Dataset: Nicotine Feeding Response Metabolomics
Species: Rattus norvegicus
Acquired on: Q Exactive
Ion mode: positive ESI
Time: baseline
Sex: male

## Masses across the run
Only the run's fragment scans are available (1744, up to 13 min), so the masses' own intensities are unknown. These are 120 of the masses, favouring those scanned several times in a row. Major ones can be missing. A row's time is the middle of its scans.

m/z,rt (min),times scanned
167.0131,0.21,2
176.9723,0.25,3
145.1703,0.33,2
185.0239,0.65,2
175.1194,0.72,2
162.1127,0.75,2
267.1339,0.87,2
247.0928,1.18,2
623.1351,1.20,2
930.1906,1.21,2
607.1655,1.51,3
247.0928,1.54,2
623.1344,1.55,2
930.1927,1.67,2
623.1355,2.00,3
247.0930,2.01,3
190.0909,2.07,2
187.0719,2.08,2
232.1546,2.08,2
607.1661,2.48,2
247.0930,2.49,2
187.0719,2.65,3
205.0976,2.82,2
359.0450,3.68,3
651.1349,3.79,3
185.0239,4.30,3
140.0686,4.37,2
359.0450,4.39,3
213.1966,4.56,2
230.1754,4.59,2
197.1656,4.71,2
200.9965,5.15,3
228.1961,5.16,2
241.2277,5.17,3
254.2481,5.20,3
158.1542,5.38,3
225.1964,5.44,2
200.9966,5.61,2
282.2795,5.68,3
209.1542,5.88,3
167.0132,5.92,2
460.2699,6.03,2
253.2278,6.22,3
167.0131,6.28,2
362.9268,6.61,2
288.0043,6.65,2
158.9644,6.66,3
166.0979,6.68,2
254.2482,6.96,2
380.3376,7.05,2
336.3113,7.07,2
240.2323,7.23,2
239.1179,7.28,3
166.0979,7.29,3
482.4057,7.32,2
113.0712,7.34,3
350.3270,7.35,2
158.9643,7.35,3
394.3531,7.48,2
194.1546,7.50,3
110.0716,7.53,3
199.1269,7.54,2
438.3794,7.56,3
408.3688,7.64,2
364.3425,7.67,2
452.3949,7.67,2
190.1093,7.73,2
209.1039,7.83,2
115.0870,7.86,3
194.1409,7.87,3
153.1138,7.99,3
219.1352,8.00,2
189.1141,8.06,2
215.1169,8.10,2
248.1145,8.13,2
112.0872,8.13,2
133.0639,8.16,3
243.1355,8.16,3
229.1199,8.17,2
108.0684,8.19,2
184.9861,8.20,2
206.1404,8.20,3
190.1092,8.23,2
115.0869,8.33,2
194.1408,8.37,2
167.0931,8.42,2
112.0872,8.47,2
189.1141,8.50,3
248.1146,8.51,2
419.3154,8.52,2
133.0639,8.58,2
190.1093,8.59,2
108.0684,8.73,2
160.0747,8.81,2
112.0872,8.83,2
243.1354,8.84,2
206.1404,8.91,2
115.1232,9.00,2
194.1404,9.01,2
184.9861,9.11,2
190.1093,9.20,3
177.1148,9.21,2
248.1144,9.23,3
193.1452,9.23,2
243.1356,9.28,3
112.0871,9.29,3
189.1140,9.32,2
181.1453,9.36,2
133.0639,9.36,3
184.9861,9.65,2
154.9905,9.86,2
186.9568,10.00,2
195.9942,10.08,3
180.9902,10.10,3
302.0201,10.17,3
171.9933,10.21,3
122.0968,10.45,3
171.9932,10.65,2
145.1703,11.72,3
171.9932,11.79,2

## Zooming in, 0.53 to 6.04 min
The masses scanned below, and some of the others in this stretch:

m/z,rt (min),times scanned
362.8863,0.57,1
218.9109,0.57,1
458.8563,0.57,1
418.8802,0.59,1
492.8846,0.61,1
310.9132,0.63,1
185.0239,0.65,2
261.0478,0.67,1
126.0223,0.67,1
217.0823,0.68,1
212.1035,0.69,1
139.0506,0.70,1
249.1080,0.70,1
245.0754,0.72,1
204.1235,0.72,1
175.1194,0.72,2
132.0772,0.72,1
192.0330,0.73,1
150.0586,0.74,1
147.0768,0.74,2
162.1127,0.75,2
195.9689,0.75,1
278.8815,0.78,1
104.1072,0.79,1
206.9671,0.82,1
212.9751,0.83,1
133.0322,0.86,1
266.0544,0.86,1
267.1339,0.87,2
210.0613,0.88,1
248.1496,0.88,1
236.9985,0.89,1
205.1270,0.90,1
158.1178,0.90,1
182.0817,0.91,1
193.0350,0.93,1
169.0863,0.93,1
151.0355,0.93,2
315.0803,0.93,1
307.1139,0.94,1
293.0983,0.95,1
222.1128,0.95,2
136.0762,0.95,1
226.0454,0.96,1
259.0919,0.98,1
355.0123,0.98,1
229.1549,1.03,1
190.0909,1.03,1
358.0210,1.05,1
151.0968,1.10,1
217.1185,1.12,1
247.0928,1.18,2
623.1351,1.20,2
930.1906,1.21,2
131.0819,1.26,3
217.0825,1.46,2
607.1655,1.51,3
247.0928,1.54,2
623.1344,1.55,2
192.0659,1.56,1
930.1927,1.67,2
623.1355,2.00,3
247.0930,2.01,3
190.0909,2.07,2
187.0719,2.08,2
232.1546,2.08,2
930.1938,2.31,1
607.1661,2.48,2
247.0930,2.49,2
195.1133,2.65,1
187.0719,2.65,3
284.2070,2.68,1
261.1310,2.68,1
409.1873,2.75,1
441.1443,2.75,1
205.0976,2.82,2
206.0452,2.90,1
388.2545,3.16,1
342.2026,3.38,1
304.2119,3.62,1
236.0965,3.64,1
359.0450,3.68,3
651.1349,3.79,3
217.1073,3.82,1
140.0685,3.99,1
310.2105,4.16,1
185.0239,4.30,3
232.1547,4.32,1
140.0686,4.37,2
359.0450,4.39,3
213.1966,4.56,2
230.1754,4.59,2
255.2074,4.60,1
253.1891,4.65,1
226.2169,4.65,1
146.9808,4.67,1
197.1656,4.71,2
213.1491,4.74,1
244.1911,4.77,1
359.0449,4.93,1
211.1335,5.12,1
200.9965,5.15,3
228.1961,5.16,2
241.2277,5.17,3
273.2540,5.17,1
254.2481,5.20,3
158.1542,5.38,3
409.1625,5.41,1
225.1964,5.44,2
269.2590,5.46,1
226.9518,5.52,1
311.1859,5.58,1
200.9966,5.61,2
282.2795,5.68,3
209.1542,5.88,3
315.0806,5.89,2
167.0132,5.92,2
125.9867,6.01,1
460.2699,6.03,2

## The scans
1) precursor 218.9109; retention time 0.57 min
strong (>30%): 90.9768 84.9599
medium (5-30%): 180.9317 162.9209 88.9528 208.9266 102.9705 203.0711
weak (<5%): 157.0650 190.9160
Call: Likely inorganic or metal-containing ion. Confidence 0.65.

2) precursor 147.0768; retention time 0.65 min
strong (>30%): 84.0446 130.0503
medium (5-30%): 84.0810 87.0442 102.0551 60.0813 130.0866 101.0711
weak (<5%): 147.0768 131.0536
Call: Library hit: Glutamine; C5H10N2O3; [M+H]+; N=C(O)CCC(N)C(=O)O. Compound class: Organic acids and derivatives / Carboxylic acids and derivatives.
Peaks:
m/z 84.0446 C4H6NO+ loss of CH5NO2
m/z 101.0711 C4H9N2O+ loss of CH2O2
m/z 102.0551 C4H8NO2+ loss of CH3NO
m/z 130.0503 C5H8NO3+ loss of NH3
m/z 147.0768 C5H11N2O3+ (precursor)

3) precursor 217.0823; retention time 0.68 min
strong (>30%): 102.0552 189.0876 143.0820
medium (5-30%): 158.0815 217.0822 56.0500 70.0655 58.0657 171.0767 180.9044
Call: C8H13N2O5+; most likely C8H12N2O5 as [M+H]+. No structure assigned. Confidence 0.82. Likely class: Carboxylic acids and derivatives.
Peaks:
m/z 56.0500 C3H6N+ loss of C5H7NO5
m/z 58.0657 C3H8N+ loss of C5H5NO5
m/z 70.0655 C4H8N+ loss of C4H5NO5
m/z 102.0552 C4H8NO2+ loss of C4H5NO3
m/z 143.0820 C6H11N2O2+ loss of C2H2O3
m/z 158.0815 C7H12NO3+ loss of CHNO2
m/z 171.0767 C7H11N2O3+ loss of CH2O2
m/z 189.0876 C7H13N2O4+ loss of CO
m/z 217.0822 C8H13N2O5+ (precursor)
Ranked candidates:
Ethylenediaminetriacetic acid, O=C(O)CNCCN(CC(=O)O)CC(=O)O as [M+H-H2O]+ 0.06
2-[4-(carboxymethyl)-3-oxopiperazin-1-yl]acetic acid, O=C(O)CN1CCN(CC(=O)O)C(=O)C1 as [M+H]+ 0.04
not listed 0.90

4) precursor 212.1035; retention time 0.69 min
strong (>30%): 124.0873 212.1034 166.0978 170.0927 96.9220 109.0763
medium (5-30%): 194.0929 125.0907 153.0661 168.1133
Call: Tentative: N-Acetyl-3-methylhistidine (C9H13N3O3, [M+H]+), Cn1cncc1CC(NC(C)=O)C(=O)O, or a close isomer. (Carboxylic acids and derivatives).
Peaks:
m/z 109.0763 C6H9N2+ loss of C3H5NO3
m/z 124.0873 C6H10N3+ loss of C3H4O3
m/z 153.0661 C7H9N2O2+ loss of C2H5NO
m/z 166.0978 C8H12N3O+ loss of CH2O2
m/z 168.1133 C8H14N3O+ loss of CO2
m/z 170.0927 C7H12N3O2+ loss of C2H2O
m/z 194.0929 C9H12N3O2+ loss of H2O
m/z 212.1034 C9H14N3O3+ (precursor)

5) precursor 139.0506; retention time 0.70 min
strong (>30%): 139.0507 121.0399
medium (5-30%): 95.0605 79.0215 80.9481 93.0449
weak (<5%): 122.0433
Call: [M+H]+, C6H6N2O2, O=C(O)C=Cc1c[nH]cn1, Urocanic acid [level 2]. Belongs to Organoheterocyclic compounds / Azoles.
Peaks:
m/z 93.0449 C5H5N2+ loss of CH2O2
m/z 95.0605 C5H7N2+ loss of CO2
m/z 121.0399 C6H5N2O+ loss of H2O
m/z 139.0507 C6H7N2O2+ (precursor)

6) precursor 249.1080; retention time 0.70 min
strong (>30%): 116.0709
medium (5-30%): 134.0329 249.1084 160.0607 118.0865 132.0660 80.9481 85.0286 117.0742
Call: C9H17N2O6+; most likely C9H16N2O6 as [M+H]+. No structure assigned. Confidence 0.94. Likely class: Carboxylic acids and derivatives.
Peaks:
m/z 85.0286 C4H5O2+ loss of C5H12N2O4
m/z 116.0709 C5H10NO2+ loss of C4H7NO4
m/z 118.0865 C5H12NO2+ loss of C4H5NO4
m/z 132.0660 C5H10NO3+ loss of C4H7NO3
m/z 160.0607 C6H10NO4+ loss of C3H7NO2
m/z 249.1084 C9H17N2O6+ (precursor)
Ranked candidates for C9H16N2O6 [M+H]+:
2-[2-[bis(carboxymethyl)amino]ethyl-methylamino]acetic acid, CN(CCN(CC(=O)O)CC(=O)O)CC(=O)O 0.44
not listed 0.56

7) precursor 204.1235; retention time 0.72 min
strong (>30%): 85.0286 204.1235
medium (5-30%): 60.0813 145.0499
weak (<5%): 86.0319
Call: [M]+, C9H18NO4, CC(=O)OC(CC(=O)O)C[N+](C)(C)C, Acetylcarnitine [level 2]. Class: Fatty Acyls.
Peaks:
m/z 60.0813 C3H10N+ protonated trimethylamine
m/z 85.0286 C4H5O2+ acylcarnitine marker
m/z 145.0499 C6H9O4+ loss of C3H9N
m/z 204.1235 C9H18NO4+ (precursor)

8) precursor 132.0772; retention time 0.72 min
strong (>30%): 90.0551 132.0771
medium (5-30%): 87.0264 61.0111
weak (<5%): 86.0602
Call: Likely Creatine, CN(CC(=O)O)C(=N)N (C4H9N3O2, [M+H]+). Confidence 0.83. Likely class: Carboxylic acids and derivatives.
Peaks:
m/z 90.0551 C3H8NO2+ loss of CH2N2
m/z 132.0771 C4H10N3O2+ (precursor)
Ranked candidates for C4H9N3O2 [M+H]+:
Creatine, CN(CC(=O)O)C(=N)N 0.83
not listed 0.17

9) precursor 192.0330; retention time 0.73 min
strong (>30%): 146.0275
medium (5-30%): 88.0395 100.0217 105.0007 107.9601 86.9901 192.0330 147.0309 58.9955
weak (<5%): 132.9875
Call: Level 3: related to the [M+H]+ ion of a known compound, O=C(O)CC(NCCS)C(=O)O, with -H2 (-2.0157 Da). Formula C6H9NO4S, [M+H]+. Likely change: two fewer hydrogens (one more ring or double bond). Treat the relationship as a lead only.
Peaks:
m/z 58.9955 C2H3S+ loss of C4H7NO4
m/z 86.9901 C3H3OS+ loss of C3H7NO3
m/z 88.0395 C3H6NO2+ loss of C3H4O2S
m/z 100.0217 C4H6NS+ loss of C2H4O4
m/z 105.0007 C3H5O2S+ loss of C3H5NO2
m/z 146.0275 C5H8NO2S+ loss of CH2O2
m/z 192.0330 C6H10NO4S+ (precursor)

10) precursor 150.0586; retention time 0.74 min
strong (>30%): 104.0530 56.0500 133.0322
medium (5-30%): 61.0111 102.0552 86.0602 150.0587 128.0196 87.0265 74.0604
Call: [M+H]+ of Methionine (C5H11NO2S); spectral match. CSCCC(N)C(=O)O. Belongs to Organic acids and derivatives / Carboxylic acids and derivatives.
Peaks:
m/z 56.0500 C3H6N+ loss of C2H6O2S
m/z 61.0111 C2H5S+ loss of C3H7NO2
m/z 74.0604 C3H8NO+ loss of C2H4OS
m/z 87.0265 C4H7S+ loss of CH5NO2
m/z 102.0552 C4H8NO2+ loss of CH4S
m/z 104.0530 C4H10NS+ loss of CH2O2
m/z 133.0322 C5H9O2S+ loss of NH3
m/z 150.0587 C5H12NO2S+ (precursor)

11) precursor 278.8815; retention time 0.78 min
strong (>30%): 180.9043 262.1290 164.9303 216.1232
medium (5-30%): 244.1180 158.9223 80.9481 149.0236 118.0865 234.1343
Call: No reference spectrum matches. Formula: undetermined. Neutral losses: H3PO4 to 180.9043.

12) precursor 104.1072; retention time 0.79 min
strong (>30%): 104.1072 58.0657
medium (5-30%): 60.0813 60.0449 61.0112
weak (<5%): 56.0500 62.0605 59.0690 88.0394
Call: Best structure, with high confidence: Choline, C[N+](C)(C)CCO (C5H14NO, [M]+). Confidence 0.90. Likely class: Organonitrogen compounds.
Peaks:
m/z 56.0500 C3H6N+
m/z 58.0657 C3H8N+ dimethyliminium
m/z 60.0449 C2H6NO+ loss of C3H8
m/z 60.0813 C3H10N+ protonated trimethylamine
m/z 62.0605 C2H8NO+ loss of C3H6
m/z 104.1072 C5H14NO+ (precursor)
Ranked candidates for C5H14NO [M]+:
Choline, C[N+](C)(C)CCO 0.90
not listed 0.10

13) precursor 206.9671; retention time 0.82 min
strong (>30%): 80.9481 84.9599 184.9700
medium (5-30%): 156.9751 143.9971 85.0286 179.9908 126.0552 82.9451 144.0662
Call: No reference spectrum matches. Formula: undetermined.

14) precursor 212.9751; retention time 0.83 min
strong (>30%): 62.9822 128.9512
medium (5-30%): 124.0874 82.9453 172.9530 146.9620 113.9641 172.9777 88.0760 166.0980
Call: Likely inorganic or metal-containing ion. Confidence 0.80.

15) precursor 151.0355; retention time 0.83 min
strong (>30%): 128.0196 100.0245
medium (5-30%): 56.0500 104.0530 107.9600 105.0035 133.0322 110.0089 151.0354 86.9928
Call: Reads as magnesium adduct ion (MgC5H7N2O2+). This scan alone may not settle the call. Confidence 0.77.

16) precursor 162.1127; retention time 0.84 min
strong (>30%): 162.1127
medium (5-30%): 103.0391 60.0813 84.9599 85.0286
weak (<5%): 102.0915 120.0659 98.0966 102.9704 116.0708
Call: The ion is C7H16NO3+. Confidence 1.00. Likely class: Organonitrogen compounds.
Peaks:
m/z 60.0813 C3H10N+ loss of C4H6O3
m/z 85.0286 C4H5O2+
m/z 98.0966 C6H12N+ loss of CH2O2 + H2O
m/z 102.0915 C5H12NO+ loss of C2H4O2
m/z 103.0391 C4H7O3+ loss of C3H9N
m/z 116.0708 C5H10NO2+ loss of C2H6O
m/z 120.0659 C4H10NO3+ loss of C3H6
m/z 162.1127 C7H16NO3+ (precursor)

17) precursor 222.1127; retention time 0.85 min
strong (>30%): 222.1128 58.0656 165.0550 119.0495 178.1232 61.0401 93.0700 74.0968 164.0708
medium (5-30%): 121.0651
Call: The ion is C12H16NO3+. Confidence 1.00.
Peaks:
m/z 58.0656 C3H8N+ loss of C9H8O3
m/z 74.0968 C4H12N+ loss of C8H4O3
m/z 93.0700 C7H9+ loss of C5H7NO3
m/z 119.0495 C8H7O+ loss of C4H9NO2
m/z 121.0651 C8H9O+ loss of C4H7NO2
m/z 164.0708 C9H10NO2+ loss of C3H6O
m/z 165.0550 C9H9O3+ loss of C3H7N
m/z 178.1232 C11H16NO+ loss of CO2
m/z 222.1128 C12H16NO3+ (precursor)

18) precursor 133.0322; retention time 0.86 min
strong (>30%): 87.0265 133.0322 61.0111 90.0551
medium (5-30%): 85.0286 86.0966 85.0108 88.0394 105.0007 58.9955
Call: Tentatively 3-methylsulfanyloxolan-2-one, CSC1CCOC1=O (C5H8O2S, [M+H]+). Confidence 0.56.
Peaks:
m/z 58.9955 C2H3S+ loss of C3H6O2
m/z 61.0111 C2H5S+ loss of C3H4O2
m/z 85.0108 C4H5S+ loss of CH4O2
m/z 85.0286 C4H5O2+ loss of CH4S
m/z 87.0265 C4H7S+ loss of CH2O2
m/z 105.0007 C3H5O2S+ loss of C2H4
m/z 133.0322 C5H9O2S+ (precursor)
Ranked candidates for C5H8O2S [M+H]+:
3-methylsulfanyloxolan-2-one, CSC1CCOC1=O 0.56
not listed 0.44

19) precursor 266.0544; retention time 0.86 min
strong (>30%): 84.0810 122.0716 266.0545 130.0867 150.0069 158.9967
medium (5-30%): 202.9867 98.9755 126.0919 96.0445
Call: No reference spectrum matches. Formula candidates: C7H13N3O6P+ 0.08. By mass alone: 130.0867 C6H12NO2+, 122.0716 C6H8N3+, 84.0810 C5H10N+. Often a marker: 84.0810 (lysine or pipecolate immonium); isomers are possible.

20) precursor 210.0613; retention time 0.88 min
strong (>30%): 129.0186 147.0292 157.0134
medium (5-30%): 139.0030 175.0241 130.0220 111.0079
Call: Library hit: Citric acid; C6H8O7; [M+NH4]+; O=C(O)CC(O)(CC(=O)O)C(=O)O. Compound class: Organic acids and derivatives / Carboxylic acids and derivatives.
Peaks:
m/z 111.0079 C5H3O3+
m/z 129.0186 C5H5O4+
m/z 147.0292 C5H7O5+ loss of CH5NO2
m/z 157.0134 C6H5O5+ loss of 2 H2O + NH3
m/z 175.0241 C6H7O6+ loss of H2O + NH3

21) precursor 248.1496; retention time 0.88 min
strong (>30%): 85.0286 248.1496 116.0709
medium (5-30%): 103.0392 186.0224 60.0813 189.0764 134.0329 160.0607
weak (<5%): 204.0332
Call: Level 3: CAR 4:0;O | C11H21NO5 | [M+H]+.
Peaks:
m/z 60.0813 C3H10N+ loss of C8H12O5
m/z 85.0286 C4H5O2+ loss of C7H17NO3
m/z 103.0392 C4H7O3+ loss of C7H15NO2
m/z 116.0709 C5H10NO2+ loss of C6H12O3
m/z 160.0607 C6H10NO4+ loss of C5H12O
m/z 189.0764 C8H13O5+ loss of C3H9N
m/z 248.1496 C11H22NO5+ (precursor)

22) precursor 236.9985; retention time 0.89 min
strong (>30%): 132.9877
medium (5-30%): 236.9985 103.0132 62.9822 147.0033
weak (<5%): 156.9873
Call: Appears at about the same time as scan 20, and together they fit one molecule, C6H8O7, as [M+NH4]+ there and [M+2Na-H]+ here. Without that clue: Likely inorganic or metal-containing ion. This scan alone may not settle the call. Confidence 0.78.

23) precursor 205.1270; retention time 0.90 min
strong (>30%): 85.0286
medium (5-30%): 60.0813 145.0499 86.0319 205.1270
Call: The ion is C9H18NO4+. Confidence 0.98. Likely class: Carboxylic acids and derivatives. What was isolated is the M+1 isotope of that ion.

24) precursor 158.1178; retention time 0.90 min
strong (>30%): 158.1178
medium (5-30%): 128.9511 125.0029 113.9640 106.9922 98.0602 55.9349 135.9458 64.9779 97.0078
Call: Tentative composition C8H16NO2+.

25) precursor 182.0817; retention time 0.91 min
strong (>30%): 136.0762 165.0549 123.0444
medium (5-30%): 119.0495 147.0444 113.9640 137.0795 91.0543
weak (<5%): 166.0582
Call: Level 2: Tyrosine | C9H11NO3 | [M+H]+ | NC(Cc1ccc(O)cc1)C(=O)O. Compound class: Organic acids and derivatives / Carboxylic acids and derivatives.
Peaks:
m/z 91.0543 C7H7+ loss of C2H5NO3
m/z 119.0495 C8H7O+ loss of CH5NO2
m/z 123.0444 C7H7O2+ loss of C2H5NO
m/z 136.0762 C8H10NO+ loss of CH2O2
m/z 147.0444 C9H7O2+ loss of H2O + NH3
m/z 165.0549 C9H9O3+ loss of NH3

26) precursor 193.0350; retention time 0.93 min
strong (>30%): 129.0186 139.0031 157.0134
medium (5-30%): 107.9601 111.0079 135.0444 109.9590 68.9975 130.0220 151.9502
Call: Appears at about the same time as scan 20, and the two masses fit one molecule, C6H8O7, as [M+NH4]+ there and [M+H]+ here. Neutral formula C6H8O7 ([M+H]+); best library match Citric acid, SMILES C(O)(CC(=O)O)(CC(=O)O)C(=O)O. Compound class: Organic acids and derivatives > Carboxylic acids and derivatives.
Peaks:
m/z 68.9975 C3HO2+ loss of C3H8O5
m/z 111.0079 C5H3O3+
m/z 129.0186 C5H5O4+ loss of CH2O2 + H2O
m/z 157.0134 C6H5O5+ loss of 2 H2O

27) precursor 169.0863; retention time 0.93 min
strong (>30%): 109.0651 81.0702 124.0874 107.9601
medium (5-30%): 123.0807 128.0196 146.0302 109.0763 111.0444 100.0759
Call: C9H13O3+; most likely C9H12O3 as [M+H]+. No structure assigned. Confidence 0.81.
Peaks:
m/z 81.0702 C6H9+ loss of C3H4O3
m/z 109.0651 C7H9O+ loss of C2H4O2
m/z 111.0444 C6H7O2+ loss of C3H6O
m/z 123.0807 C8H11O+ loss of CH2O2
Ranked candidates for C9H12O3 [M+H]+:
8-oxaspiro[4.5]decane-7,9-dione, O=C1CC2(CCCC2)CC(=O)O1 0.08
3-methyl-2-(3-oxobutyl)-2H-furan-5-one, CC(=O)CCC1OC(=O)C=C1C 0.04
not listed 0.88

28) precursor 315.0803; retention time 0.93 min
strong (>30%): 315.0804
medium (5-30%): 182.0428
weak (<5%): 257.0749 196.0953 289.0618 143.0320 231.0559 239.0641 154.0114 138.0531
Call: Formula C10H16N2O8, ion [M+Na]+. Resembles EDTA (C(=O)(O)CN(CCN(CC(=O)O)CC(=O)O)CC(=O)O) but not peak for peak; possibly an isomer. Compound class: Organic acids and derivatives / Carboxylic acids and derivatives.
Peaks:
m/z 138.0531 C5H9NNaO2+ loss of C5H7NO6
m/z 154.0114 C4H5NNaO4+ loss of C6H11NO4
m/z 182.0428 C6H9NNaO4+ loss of C4H7NO4
m/z 239.0641 C8H12N2NaO5+ loss of C2H4O3
m/z 257.0749 C8H14N2NaO6+ loss of C2H2O2
m/z 315.0804 C10H16N2NaO8+ (precursor)

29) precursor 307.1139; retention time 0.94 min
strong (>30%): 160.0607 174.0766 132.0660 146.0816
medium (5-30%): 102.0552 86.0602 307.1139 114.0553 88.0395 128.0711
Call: C11H19N2O8+; most likely C11H18N2O8 as [M+H]+. No structure assigned. Confidence 1.00. Likely class: Carboxylic acids and derivatives.
Peaks:
m/z 86.0602 C4H8NO+
m/z 88.0395 C3H6NO2+
m/z 102.0552 C4H8NO2+
m/z 114.0553 C5H8NO2+ loss of C6H11NO6
m/z 128.0711 C6H10NO2+ loss of C5H9NO6
m/z 132.0660 C5H10NO3+ loss of C6H9NO5
m/z 146.0816 C6H12NO3+ loss of C5H7NO5
m/z 160.0607 C6H10NO4+ loss of C5H9NO4
m/z 174.0766 C7H12NO4+ loss of C4H7NO4
m/z 307.1139 C11H19N2O8+ (precursor)
Ranked candidates for C11H18N2O8 [M+H]+:
CC(C(=O)O)N(CCN(CC(=O)O)CC(=O)O)CC(=O)O 0.14
COC(=O)CN(CCN(CC(=O)O)CC(=O)O)CC(=O)O (in silico) 0.04
CC(CN(CC(=O)O)CC(=O)O)N(CC(=O)O)CC(=O)O 0.03
not listed 0.79

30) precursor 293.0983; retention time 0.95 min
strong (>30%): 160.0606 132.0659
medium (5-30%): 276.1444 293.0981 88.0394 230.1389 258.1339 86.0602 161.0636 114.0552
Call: Level 2: EDTA | C10H16N2O8 | [M+H]+ | O=C(O)CN(CCN(CC(=O)O)CC(=O)O)CC(=O)O. Belongs to Organic acids and derivatives > Carboxylic acids and derivatives.
Peaks:
m/z 86.0602 C4H8NO+
m/z 88.0394 C3H6NO2+
m/z 114.0552 C5H8NO2+ loss of C5H9NO6
m/z 132.0659 C5H10NO3+ loss of C5H7NO5
m/z 160.0606 C6H10NO4+ loss of C4H7NO4
m/z 293.0981 C10H17N2O8+ (precursor)

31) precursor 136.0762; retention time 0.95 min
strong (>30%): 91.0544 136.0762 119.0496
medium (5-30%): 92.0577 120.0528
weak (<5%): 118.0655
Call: The ion is C8H10NO+. May be an in-source fragment. Confidence 1.00.
Peaks:
m/z 91.0544 C7H7+ loss of CH3NO
m/z 118.0655 C8H8N+ loss of H2O
m/z 119.0496 C8H7O+ loss of NH3
m/z 136.0762 C8H10NO+ (precursor)

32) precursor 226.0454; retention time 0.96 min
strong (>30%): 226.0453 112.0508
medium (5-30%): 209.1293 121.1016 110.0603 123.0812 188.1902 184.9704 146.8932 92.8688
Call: Comes out with scan 25, and the two masses fit one molecule, C9H11NO3, as [M+H]+ there and [M+2Na-H]+ here. Without that clue: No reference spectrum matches. Formula: undetermined. By mass alone: 112.0508 C4H6N3O+.

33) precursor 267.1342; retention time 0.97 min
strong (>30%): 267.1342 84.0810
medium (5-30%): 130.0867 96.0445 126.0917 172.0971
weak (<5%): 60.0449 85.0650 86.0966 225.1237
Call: C13H19N2O4+; most likely C13H18N2O4 as [M+H]+. No structure assigned. Confidence 0.72. Likely class: Carboxylic acids and derivatives.
Peaks:
m/z 60.0449 C2H6NO+
m/z 84.0810 C5H10N+ loss of C8H9NO4
m/z 85.0650 C5H9O+ loss of C8H10N2O3
m/z 86.0966 C5H12N+ loss of C8H7NO4
m/z 96.0445 C5H6NO+ loss of C8H13NO3
m/z 126.0917 C7H12NO+ loss of C6H7NO3
m/z 130.0867 C6H12NO2+ loss of C7H7NO2
m/z 172.0971 C8H14NO3+ loss of C5H5NO
m/z 225.1237 C11H17N2O3+ loss of C2H2O
m/z 267.1342 C13H19N2O4+ (precursor)
Ranked candidates for C13H18N2O4 [M+H]+:
CC(=O)NC(CCCCn1ccc(=O)cc1)C(=O)O (in silico) 0.12
CC(=O)NC(CCCC[n+]1cccc(O)c1)C(=O)[O-] (in silico) 0.03
not listed 0.85

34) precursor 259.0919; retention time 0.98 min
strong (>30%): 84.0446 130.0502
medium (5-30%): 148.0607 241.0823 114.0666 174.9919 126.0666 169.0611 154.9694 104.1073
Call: Tentative composition C10H15N2O6+. Confidence 0.55. Likely class: Carboxylic acids and derivatives.
Peaks:
m/z 84.0446 C4H6NO+ loss of C6H9NO5
m/z 130.0502 C5H8NO3+ loss of C5H7NO3
m/z 148.0607 C5H10NO4+ loss of C5H5NO2
m/z 169.0611 C7H9N2O3+ loss of C3H6O3
m/z 241.0823 C10H13N2O5+ loss of H2O

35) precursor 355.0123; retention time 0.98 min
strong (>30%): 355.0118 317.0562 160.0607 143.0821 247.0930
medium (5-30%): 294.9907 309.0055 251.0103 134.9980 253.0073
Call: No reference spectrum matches. Formula: undetermined. Neutral losses: C2H4O2 to 294.9907. By mass alone: 143.0821 C6H11N2O2+.

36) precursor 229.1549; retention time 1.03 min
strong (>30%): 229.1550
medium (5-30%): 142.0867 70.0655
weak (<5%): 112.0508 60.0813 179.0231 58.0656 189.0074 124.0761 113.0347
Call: Tentative composition C11H21N2O3+. Confidence 0.90. Likely class: Carboxylic acids and derivatives.
Peaks:
m/z 58.0656 C3H8N+ loss of C8H13NO3
m/z 60.0813 C3H10N+ loss of C8H11NO3
m/z 70.0655 C4H8N+ loss of C7H13NO3
m/z 113.0347 C4H5N2O2+ loss of C7H16O
m/z 124.0761 C7H10NO+ loss of C4H11NO2
m/z 142.0867 C7H12NO2+ loss of C4H9NO
m/z 229.1550 C11H21N2O3+ (precursor)

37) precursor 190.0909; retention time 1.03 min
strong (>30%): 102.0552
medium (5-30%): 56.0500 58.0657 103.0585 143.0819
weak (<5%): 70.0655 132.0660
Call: Tentatively 2-[3-(carboxymethyl)imidazolidin-1-yl]acetic acid, O=C(O)CN1CCN(CC(=O)O)C1 (C7H12N2O4, [M+H]+). Confidence 0.58. Likely class: Carboxylic acids and derivatives. What was isolated is the M+1 isotope of that ion.

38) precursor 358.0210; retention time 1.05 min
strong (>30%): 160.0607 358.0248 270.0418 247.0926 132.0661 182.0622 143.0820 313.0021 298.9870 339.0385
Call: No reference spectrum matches. Formula: undetermined. By mass alone: 143.0820 C6H11N2O2+, 132.0661 C5H10NO3+.

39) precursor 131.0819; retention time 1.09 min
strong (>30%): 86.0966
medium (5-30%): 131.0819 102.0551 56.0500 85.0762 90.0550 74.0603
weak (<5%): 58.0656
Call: C5H11N2O2+; most likely C5H10N2O2 as [M+H]+. No structure assigned. Some main peaks are unassigned, so the spectrum may be mixed.

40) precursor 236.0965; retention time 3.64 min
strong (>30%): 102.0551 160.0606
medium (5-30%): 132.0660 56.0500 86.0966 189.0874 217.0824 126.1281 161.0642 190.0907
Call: Tentatively Ethylenediaminetriacetic acid, O=C(O)CNCCN(CC(=O)O)CC(=O)O (C8H14N2O6, [M+H]+). Confidence 0.66. Likely class: Carboxylic acids and derivatives. What was isolated is the M+1 isotope of that ion.

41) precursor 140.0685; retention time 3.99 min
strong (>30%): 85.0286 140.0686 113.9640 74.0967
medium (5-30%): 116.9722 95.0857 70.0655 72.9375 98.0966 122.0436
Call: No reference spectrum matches. Formula: undetermined. By mass alone: 70.0655 C4H8N+. Often a marker: 70.0655 (proline immonium); isomers are possible.

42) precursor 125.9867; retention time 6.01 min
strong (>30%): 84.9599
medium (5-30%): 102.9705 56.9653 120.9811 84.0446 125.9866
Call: Reads as calcium adduct ion (CaC3H4NO2+). Confidence 0.65.

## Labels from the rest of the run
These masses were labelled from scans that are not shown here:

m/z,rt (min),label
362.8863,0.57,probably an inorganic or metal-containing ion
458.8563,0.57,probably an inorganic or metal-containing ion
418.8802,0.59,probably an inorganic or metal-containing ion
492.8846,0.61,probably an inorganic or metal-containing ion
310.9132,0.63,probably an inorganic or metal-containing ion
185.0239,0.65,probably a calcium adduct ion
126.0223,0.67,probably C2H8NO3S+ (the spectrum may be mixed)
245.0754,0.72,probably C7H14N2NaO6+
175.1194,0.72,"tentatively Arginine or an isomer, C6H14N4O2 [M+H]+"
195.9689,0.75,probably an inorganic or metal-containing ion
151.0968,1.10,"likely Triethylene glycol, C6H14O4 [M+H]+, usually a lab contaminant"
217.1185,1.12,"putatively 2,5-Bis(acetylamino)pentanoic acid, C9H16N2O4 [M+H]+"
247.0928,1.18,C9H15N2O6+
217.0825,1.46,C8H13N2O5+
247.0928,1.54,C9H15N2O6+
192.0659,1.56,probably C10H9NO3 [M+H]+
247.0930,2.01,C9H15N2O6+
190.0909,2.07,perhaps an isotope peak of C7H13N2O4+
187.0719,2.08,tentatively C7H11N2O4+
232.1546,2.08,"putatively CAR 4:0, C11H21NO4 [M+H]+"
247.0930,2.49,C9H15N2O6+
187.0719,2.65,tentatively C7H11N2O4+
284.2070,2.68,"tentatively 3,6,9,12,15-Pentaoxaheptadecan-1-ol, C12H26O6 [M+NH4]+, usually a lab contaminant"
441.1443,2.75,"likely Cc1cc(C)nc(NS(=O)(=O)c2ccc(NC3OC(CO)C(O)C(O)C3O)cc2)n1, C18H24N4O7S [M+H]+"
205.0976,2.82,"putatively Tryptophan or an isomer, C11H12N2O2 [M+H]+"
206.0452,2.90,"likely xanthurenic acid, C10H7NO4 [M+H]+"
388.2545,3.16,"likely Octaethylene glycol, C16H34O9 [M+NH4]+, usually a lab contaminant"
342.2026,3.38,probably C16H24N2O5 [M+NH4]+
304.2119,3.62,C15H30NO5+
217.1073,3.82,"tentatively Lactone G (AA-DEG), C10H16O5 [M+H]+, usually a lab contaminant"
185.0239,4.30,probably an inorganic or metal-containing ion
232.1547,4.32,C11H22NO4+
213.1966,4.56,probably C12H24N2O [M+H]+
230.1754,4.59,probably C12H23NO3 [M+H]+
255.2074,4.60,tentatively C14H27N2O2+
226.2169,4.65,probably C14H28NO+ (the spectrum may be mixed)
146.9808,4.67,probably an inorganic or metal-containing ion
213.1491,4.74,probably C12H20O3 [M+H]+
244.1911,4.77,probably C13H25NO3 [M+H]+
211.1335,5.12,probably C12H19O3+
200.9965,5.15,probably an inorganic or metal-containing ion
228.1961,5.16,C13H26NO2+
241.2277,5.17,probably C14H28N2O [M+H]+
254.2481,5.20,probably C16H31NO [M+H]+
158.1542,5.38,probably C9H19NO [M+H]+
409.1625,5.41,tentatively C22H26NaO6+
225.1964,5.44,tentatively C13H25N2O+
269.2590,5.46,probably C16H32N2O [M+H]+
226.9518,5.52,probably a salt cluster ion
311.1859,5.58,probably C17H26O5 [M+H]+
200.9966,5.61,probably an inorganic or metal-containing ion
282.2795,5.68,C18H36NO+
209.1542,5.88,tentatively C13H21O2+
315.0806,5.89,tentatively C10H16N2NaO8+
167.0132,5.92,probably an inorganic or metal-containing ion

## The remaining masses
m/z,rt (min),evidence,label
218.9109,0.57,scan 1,probably an inorganic or metal-containing ion
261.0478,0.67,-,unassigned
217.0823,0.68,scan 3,probably C8H12N2O5 [M+H]+
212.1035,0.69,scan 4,"tentatively N-Acetyl-3-methylhistidine or an isomer, C9H13N3O3 [M+H]+"
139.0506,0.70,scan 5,"putatively Urocanic acid, C6H6N2O2 [M+H]+"
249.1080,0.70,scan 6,probably C9H16N2O6 [M+H]+
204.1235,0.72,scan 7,"putatively Acetylcarnitine, C9H18NO4 [M]+"
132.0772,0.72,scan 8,"likely Creatine, C4H9N3O2 [M+H]+"
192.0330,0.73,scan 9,probably C6H9NO4S [M+H]+
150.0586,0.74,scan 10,"putatively Methionine, C5H11NO2S [M+H]+"
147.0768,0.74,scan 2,"putatively Glutamine, C5H10N2O3 [M+H]+"
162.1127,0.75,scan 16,C7H16NO3+
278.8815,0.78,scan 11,unassigned
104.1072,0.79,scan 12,"Choline, C5H14NO [M]+"
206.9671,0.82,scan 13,unassigned
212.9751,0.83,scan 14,probably an inorganic or metal-containing ion
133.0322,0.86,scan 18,"tentatively 3-methylsulfanyloxolan-2-one, C5H8O2S [M+H]+"
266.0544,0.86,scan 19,unassigned
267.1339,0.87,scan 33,probably C13H18N2O4 [M+H]+
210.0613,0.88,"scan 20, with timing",probably [M+NH4]+ of the molecule that gives 193.0350 (putatively Citric acid)
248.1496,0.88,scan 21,"CAR 4:0;O, C11H21NO5 [M+H]+"
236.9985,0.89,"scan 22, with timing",probably [M+2Na-H]+ of the molecule that gives 193.0350 (putatively Citric acid)
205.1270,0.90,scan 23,perhaps an isotope peak of C9H18NO4+
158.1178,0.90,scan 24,tentatively C8H16NO2+
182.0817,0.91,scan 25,"putatively Tyrosine, C9H11NO3 [M+H]+"
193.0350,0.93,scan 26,"putatively Citric acid, C6H8O7 [M+H]+"
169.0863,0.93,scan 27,probably C9H12O3 [M+H]+
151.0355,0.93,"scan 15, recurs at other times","probably a magnesium adduct ion (perhaps background, or a peak's tail)"
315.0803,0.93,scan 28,"tentatively EDTA or an isomer, C10H16N2O8 [M+Na]+, usually a lab contaminant"
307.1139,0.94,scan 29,probably C11H18N2O8 [M+H]+
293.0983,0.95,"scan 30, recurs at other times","putatively EDTA, C10H16N2O8 [M+H]+, usually a lab contaminant (perhaps background, or a peak's tail)"
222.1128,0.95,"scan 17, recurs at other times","C12H16NO3+ (perhaps background, or a peak's tail)"
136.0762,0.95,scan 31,C8H10NO+
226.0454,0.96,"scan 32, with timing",probably [M+2Na-H]+ of the molecule that gives 182.0817 (putatively Tyrosine)
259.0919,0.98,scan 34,tentatively C10H15N2O6+
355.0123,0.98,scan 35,unassigned
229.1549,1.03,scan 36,tentatively C11H21N2O3+
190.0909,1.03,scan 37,perhaps an isotope peak of C7H13N2O4+
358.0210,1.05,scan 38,unassigned
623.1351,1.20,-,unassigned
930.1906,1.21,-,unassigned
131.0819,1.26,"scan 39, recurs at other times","probably C5H10N2O2 [M+H]+ (the spectrum may be mixed) (perhaps background, or a peak's tail)"
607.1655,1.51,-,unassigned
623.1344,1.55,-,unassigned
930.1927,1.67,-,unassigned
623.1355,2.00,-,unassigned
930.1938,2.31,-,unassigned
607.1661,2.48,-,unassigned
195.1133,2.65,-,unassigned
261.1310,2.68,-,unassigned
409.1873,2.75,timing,probably [2M+H]+ of the molecule that gives 205.0976 (putatively Tryptophan or an isomer)
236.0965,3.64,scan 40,perhaps an isotope peak of C8H15N2O6+
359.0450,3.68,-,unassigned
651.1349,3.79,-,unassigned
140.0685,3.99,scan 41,unassigned
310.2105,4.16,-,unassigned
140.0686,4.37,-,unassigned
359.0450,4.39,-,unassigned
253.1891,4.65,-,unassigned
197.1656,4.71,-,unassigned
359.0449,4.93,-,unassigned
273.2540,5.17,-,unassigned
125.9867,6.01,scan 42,probably a calcium adduct ion
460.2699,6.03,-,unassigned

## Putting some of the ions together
- At 0.91 min, 2 masses probably come from one molecule, putatively Tyrosine (C9H11NO3): 182.0817 [M+H]+ and 226.0454 [M+2Na-H]+.
- At 0.93 min, 3 masses probably come from one molecule, putatively Citric acid (C6H8O7): 193.0350 [M+H]+, 210.0613 [M+NH4]+ and 236.9985 [M+2Na-H]+.
- At 2.82 min, 2 masses probably come from one molecule, putatively Tryptophan or an isomer (C11H12N2O2): 205.0976 [M+H]+ and 409.1873 [2M+H]+.